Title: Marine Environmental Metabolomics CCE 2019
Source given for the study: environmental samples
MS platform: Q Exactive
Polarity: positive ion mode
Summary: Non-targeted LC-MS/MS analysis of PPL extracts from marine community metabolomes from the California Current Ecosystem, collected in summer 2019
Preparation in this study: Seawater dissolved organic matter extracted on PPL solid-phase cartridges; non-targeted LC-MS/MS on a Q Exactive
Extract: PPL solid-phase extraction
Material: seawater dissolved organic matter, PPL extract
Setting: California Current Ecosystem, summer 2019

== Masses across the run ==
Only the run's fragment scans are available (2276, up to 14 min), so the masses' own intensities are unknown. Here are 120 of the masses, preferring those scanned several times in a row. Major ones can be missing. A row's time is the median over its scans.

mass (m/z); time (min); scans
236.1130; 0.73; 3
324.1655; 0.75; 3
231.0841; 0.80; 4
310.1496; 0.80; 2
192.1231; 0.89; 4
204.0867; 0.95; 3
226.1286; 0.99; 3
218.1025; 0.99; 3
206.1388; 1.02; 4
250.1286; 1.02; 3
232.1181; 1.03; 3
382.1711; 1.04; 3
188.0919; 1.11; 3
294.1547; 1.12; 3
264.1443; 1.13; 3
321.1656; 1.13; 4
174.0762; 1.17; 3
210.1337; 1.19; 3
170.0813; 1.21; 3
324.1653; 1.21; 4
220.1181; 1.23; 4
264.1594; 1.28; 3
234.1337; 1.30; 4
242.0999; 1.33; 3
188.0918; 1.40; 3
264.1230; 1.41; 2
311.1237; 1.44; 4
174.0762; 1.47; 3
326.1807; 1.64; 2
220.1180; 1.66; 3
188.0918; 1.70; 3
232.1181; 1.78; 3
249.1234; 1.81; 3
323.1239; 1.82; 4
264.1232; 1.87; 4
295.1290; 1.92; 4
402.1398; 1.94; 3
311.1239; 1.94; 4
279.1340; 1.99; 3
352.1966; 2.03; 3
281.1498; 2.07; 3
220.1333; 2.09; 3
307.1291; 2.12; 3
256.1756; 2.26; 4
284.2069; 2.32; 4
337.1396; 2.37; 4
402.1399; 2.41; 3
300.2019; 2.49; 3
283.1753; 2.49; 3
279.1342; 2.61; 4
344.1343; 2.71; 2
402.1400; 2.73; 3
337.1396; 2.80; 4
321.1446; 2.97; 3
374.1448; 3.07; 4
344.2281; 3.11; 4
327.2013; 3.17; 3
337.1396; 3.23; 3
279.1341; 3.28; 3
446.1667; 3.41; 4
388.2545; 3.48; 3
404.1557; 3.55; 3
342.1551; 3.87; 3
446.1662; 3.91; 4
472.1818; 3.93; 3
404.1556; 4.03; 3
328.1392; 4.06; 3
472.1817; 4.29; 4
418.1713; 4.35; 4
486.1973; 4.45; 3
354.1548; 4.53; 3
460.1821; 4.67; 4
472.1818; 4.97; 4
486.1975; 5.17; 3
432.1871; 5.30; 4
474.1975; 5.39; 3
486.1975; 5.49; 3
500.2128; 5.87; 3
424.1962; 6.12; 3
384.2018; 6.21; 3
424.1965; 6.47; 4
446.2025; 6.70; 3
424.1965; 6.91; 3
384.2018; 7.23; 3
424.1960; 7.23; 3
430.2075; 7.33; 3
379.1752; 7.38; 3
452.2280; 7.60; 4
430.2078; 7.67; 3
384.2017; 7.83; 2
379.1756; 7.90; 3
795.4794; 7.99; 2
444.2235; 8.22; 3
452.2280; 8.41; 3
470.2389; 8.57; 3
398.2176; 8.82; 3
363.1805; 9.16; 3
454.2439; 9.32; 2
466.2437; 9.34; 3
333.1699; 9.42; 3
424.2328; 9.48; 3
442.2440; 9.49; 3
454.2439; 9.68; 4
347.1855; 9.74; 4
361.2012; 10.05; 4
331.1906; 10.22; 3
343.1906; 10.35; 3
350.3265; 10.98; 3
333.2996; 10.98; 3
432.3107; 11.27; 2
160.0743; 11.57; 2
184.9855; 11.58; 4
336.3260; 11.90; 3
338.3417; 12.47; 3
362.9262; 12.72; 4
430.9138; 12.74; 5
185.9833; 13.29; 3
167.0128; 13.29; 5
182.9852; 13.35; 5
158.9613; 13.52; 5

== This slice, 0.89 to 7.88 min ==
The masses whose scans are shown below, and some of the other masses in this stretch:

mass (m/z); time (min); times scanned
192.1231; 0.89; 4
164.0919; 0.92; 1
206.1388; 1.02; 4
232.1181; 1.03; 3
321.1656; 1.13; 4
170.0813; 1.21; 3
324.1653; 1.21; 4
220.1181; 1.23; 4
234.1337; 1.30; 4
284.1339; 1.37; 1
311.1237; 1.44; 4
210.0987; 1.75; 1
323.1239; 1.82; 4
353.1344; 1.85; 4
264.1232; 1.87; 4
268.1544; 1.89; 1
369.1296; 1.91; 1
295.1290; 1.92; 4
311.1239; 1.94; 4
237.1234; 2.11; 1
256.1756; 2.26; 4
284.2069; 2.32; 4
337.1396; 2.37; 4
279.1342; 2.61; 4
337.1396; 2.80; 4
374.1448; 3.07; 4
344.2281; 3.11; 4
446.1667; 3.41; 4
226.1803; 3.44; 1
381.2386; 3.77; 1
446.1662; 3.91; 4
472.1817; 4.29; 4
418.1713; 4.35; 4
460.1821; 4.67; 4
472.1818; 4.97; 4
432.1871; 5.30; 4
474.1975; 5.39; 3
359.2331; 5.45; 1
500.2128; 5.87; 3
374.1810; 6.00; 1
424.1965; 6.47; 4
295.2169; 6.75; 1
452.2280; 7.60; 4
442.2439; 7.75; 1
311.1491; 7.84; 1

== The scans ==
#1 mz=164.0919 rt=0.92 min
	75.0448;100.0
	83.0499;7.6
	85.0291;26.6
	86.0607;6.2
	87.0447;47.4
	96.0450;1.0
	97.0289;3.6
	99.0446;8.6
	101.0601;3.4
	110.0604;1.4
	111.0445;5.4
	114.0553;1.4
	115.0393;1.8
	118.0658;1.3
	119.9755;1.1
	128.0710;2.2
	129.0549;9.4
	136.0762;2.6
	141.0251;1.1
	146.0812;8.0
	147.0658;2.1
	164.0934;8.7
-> The ion is C6H14NO4+. (p = 1.00)

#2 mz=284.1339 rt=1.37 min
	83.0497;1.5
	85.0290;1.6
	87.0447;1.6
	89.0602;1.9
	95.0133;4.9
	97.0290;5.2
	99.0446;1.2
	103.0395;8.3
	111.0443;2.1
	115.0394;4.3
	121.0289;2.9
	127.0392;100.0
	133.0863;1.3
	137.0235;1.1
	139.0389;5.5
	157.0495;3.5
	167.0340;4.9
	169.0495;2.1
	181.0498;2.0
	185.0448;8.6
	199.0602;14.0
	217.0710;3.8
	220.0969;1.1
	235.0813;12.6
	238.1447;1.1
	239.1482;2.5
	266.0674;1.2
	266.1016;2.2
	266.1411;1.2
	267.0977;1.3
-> Fragment formulas: 235.0813 C9H15O7+, 199.0602 C9H11O5+, 127.0392 C6H7O3+. Ion C10H22NO8+, likely [M+NH4]+ of C10H18O8; structure open. (p = 0.99).
Possible structures for C10H18O8 [M+NH4]+ (probability): 16% COC(=O)C1(OC)CC(O)C(O)C(C(O)CO)O1 (in silico); 4% COC1(C(=O)O)CC(O)CC(C(O)C(O)CO)O1; 80% none of these

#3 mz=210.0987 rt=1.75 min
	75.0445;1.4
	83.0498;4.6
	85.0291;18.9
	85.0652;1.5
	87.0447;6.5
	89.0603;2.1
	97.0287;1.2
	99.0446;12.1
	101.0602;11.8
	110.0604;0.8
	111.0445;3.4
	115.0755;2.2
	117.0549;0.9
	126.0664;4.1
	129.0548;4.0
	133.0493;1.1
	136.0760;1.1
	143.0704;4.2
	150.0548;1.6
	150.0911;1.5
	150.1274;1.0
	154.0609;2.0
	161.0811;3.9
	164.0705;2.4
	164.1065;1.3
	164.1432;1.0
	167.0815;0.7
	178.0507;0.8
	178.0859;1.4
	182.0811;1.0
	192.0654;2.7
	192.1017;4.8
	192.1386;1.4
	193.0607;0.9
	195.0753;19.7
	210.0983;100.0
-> Ion C8H12N5O2+, likely [M+H]+ of C8H11N5O2; structure open. (p = 0.96)

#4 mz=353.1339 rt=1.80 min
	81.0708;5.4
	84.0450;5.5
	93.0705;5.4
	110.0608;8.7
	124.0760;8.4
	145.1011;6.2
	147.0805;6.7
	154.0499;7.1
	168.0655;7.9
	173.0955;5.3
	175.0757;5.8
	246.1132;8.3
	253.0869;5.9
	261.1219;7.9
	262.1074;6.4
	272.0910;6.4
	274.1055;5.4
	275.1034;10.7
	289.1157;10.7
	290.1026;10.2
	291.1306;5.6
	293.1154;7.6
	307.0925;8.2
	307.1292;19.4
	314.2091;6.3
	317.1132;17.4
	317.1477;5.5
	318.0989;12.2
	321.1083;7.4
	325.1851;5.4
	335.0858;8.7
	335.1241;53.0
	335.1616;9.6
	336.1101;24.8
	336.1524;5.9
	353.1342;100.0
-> Ion formula probably C16H21N2O7+. (p = 0.60)

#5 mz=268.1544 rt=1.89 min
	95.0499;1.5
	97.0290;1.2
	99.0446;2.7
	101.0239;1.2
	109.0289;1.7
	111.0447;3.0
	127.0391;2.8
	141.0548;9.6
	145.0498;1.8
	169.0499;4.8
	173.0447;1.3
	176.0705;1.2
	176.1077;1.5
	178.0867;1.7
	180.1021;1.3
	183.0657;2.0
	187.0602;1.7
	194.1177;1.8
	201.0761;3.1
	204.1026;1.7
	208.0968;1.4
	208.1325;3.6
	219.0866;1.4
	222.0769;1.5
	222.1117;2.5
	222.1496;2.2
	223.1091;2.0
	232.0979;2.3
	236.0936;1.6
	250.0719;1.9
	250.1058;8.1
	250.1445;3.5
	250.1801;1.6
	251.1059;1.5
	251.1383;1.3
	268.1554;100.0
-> Fragments: 169.0499 C8H9O4+, 141.0548 C7H9O3+. The ion is C14H22NO4+. (p = 0.99)

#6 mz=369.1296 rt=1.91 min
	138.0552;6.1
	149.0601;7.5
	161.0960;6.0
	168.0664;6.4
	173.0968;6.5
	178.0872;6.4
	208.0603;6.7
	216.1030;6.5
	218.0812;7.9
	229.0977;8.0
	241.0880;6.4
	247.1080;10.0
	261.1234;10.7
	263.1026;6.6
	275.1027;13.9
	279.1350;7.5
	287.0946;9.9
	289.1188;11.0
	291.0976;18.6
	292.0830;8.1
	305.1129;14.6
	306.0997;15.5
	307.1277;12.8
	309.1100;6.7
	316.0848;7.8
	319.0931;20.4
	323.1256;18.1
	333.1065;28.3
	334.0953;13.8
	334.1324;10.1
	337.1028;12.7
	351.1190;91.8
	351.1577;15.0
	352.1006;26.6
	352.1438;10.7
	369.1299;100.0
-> The ion is C16H21N2O8+. (p = 0.94)

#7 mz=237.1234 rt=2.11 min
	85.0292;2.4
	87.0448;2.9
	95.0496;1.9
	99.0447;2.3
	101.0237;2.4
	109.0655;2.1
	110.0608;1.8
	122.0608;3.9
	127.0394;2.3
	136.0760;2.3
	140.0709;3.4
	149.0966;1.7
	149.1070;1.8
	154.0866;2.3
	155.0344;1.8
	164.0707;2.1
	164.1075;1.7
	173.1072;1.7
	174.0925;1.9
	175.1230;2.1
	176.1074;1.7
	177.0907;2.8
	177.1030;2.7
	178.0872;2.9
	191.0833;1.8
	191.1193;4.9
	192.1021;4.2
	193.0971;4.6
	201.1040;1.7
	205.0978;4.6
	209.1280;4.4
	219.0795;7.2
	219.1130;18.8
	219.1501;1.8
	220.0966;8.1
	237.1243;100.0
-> The ion is C12H17N2O3+. (p = 0.99)

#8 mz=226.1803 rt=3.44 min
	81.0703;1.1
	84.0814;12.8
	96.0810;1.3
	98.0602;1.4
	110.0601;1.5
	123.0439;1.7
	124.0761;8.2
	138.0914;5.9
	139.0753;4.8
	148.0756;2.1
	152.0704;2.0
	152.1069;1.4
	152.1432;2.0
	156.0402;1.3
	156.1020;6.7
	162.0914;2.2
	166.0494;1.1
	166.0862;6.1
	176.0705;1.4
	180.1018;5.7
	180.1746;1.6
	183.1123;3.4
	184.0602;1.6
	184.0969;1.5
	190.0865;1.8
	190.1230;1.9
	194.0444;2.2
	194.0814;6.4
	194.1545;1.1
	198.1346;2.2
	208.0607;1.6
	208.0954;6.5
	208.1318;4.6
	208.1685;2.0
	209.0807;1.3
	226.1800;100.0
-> Ion formula probably C13H24NO2+. The call may need more than this one scan.

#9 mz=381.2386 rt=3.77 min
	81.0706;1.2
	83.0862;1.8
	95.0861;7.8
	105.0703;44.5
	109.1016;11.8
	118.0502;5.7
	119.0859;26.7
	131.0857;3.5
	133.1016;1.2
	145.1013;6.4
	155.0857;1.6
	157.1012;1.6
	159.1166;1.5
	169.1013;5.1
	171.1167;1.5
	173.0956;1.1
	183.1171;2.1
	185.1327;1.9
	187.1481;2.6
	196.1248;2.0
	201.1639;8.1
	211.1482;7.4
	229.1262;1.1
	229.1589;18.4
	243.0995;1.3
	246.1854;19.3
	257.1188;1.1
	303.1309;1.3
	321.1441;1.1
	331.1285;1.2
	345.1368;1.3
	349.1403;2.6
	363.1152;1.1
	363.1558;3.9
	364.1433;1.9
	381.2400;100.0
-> Ion formula probably C20H33N2O5+. This ion alone may not settle the call. (p = 0.75)

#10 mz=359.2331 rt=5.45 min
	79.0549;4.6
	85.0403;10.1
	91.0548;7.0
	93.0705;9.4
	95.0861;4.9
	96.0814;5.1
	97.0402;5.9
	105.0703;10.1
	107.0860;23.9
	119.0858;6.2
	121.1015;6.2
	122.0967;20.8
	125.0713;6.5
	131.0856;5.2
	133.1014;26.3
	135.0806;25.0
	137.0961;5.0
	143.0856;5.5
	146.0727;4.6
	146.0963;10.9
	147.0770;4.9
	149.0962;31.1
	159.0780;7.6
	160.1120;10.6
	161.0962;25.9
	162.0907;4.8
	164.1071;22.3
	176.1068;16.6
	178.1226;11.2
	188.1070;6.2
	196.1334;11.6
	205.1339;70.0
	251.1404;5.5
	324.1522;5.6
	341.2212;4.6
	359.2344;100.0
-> Ion C21H31N2O3+, likely [M+H]+ of C21H30N2O3; structure open. (p = 0.82)

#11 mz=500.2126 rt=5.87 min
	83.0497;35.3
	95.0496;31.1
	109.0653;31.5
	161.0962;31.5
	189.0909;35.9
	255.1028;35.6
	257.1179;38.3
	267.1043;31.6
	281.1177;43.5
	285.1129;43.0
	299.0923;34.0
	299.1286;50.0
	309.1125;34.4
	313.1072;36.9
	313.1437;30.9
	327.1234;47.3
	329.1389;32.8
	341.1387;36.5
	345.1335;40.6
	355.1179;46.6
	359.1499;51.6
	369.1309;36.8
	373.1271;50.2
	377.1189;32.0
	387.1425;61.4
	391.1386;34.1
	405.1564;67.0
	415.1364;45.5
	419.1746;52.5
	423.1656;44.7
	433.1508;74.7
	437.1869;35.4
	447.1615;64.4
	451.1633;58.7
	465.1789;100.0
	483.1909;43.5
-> Fragments: 465.1789 C23H29O10+, 451.1633 C22H27O10+, 433.1508 C22H25O9+, 405.1564 C21H25O8+. The ion is C23H34NO11+. (p = 1.00)

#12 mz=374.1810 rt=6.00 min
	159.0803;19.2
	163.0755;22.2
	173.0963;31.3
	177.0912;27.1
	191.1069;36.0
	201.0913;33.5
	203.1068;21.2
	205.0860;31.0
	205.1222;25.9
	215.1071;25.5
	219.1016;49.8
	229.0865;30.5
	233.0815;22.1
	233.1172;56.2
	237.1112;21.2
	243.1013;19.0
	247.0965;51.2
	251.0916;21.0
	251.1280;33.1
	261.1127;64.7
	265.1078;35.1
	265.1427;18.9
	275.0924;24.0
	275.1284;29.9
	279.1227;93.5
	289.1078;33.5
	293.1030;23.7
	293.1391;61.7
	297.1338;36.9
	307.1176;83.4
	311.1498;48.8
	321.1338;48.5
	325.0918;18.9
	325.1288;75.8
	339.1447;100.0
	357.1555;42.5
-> Assigned product ions: 339.1447 C17H23O7+, 325.1288 C16H21O7+, 307.1176 C16H19O6+, 279.1227 C15H19O5+. Ion C17H28NO8+, likely [M+NH4]+ of C17H24O8; structure open. (p = 0.98)

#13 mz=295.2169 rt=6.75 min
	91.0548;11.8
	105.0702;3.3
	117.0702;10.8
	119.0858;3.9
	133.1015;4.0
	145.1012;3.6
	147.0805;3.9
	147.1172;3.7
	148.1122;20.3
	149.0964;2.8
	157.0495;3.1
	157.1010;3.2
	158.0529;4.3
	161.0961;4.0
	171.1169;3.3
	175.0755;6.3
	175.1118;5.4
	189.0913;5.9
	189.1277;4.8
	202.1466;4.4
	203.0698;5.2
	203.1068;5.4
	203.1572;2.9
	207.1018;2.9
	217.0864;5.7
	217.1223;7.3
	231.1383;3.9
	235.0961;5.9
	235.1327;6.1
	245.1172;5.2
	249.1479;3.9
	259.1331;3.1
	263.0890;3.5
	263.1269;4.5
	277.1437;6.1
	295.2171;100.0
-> Possibly a dimer of the ion at 148.1122. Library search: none. Formula candidates: C20H27N2+ 0.34. Fragments with one fitting formula: 148.1122 C10H14N+, 133.1015 C10H13+, 119.0858 C9H11+, 117.0702 C9H9+, 91.0548 C7H7+.

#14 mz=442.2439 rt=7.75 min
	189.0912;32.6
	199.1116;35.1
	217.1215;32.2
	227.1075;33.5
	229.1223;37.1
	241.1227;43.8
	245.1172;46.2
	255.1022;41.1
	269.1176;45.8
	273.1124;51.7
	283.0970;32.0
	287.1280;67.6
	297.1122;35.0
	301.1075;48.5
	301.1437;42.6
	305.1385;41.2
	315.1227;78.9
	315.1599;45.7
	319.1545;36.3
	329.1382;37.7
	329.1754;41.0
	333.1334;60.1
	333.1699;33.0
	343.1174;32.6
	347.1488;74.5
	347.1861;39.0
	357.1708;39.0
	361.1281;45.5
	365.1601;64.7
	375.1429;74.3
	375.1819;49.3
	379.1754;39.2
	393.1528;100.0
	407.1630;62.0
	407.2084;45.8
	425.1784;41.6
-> Fragment formulas: 365.1601 C19H25O7+, 347.1488 C19H23O6+. Ion C22H36NO8+, likely [M+NH4]+ of C22H32O8; structure open. Some main peaks are unassigned, so the spectrum may be mixed.

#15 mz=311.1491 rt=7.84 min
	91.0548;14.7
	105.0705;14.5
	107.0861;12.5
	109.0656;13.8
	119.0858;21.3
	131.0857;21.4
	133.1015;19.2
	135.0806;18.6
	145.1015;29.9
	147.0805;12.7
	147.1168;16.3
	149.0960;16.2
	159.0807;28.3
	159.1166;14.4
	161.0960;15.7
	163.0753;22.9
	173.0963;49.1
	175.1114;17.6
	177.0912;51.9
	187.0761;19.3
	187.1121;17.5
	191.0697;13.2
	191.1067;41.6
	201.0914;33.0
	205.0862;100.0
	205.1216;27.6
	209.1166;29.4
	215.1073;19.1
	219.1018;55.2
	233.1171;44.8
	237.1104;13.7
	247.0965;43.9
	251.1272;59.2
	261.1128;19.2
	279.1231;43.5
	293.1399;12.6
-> Ion C16H23O6+, likely [M+H]+ of C16H22O6; structure open. (p = 0.97).
Possible structures for C16H22O6 [M+H]+ (probability): 15% COC(=O)CCc1oc(CCCC(C)=O)c(C)c1C(=O)OC; 3% trimethyl 6,7-dimethylidenecyclooctane-1,1,4-tricarboxylate, C=C1CC(C(=O)OC)CCC(C(=O)OC)(C(=O)OC)CC1=C; 82% none of these

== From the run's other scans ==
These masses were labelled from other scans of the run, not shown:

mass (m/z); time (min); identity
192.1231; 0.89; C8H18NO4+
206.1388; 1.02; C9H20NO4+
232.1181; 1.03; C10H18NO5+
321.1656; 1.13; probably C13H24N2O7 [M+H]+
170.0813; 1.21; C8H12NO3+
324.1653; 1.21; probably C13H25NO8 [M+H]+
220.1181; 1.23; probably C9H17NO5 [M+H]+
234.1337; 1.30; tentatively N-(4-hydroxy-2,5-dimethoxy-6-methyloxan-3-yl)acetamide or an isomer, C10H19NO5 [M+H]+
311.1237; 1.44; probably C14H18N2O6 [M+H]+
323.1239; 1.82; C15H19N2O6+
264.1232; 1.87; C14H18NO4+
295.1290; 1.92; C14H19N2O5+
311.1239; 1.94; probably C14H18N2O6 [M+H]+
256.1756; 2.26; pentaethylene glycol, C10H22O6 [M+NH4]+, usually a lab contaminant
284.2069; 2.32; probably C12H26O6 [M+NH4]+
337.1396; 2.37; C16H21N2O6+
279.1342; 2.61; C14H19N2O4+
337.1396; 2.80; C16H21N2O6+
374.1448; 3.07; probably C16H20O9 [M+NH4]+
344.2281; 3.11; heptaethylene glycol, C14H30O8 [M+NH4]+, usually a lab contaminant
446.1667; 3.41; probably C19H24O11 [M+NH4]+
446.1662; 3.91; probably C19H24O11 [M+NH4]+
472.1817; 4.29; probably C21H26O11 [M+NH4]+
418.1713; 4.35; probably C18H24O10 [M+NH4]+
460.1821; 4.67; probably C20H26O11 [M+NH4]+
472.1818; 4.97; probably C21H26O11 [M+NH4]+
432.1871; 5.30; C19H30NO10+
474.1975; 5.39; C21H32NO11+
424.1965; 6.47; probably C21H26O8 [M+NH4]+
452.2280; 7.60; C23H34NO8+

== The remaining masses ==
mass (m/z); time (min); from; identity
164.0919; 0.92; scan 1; C6H14NO4+
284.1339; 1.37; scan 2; probably C10H18O8 [M+NH4]+
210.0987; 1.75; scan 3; probably C8H11N5O2 [M+H]+
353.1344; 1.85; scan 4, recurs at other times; tentatively C16H21N2O7+ (perhaps background, or a peak's tail)
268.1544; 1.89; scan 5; C14H22NO4+
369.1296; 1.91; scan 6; C16H21N2O8+
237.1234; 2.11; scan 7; C12H17N2O3+
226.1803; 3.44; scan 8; tentatively C13H24NO2+
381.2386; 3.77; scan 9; tentatively C20H33N2O5+
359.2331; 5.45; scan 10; probably C21H30N2O3 [M+H]+
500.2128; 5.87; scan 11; C23H34NO11+
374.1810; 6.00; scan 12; probably C17H24O8 [M+NH4]+
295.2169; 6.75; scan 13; not assigned
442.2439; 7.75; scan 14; probably C22H32O8 [M+NH4]+ (the spectrum may be mixed)
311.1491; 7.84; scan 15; probably C16H22O6 [M+H]+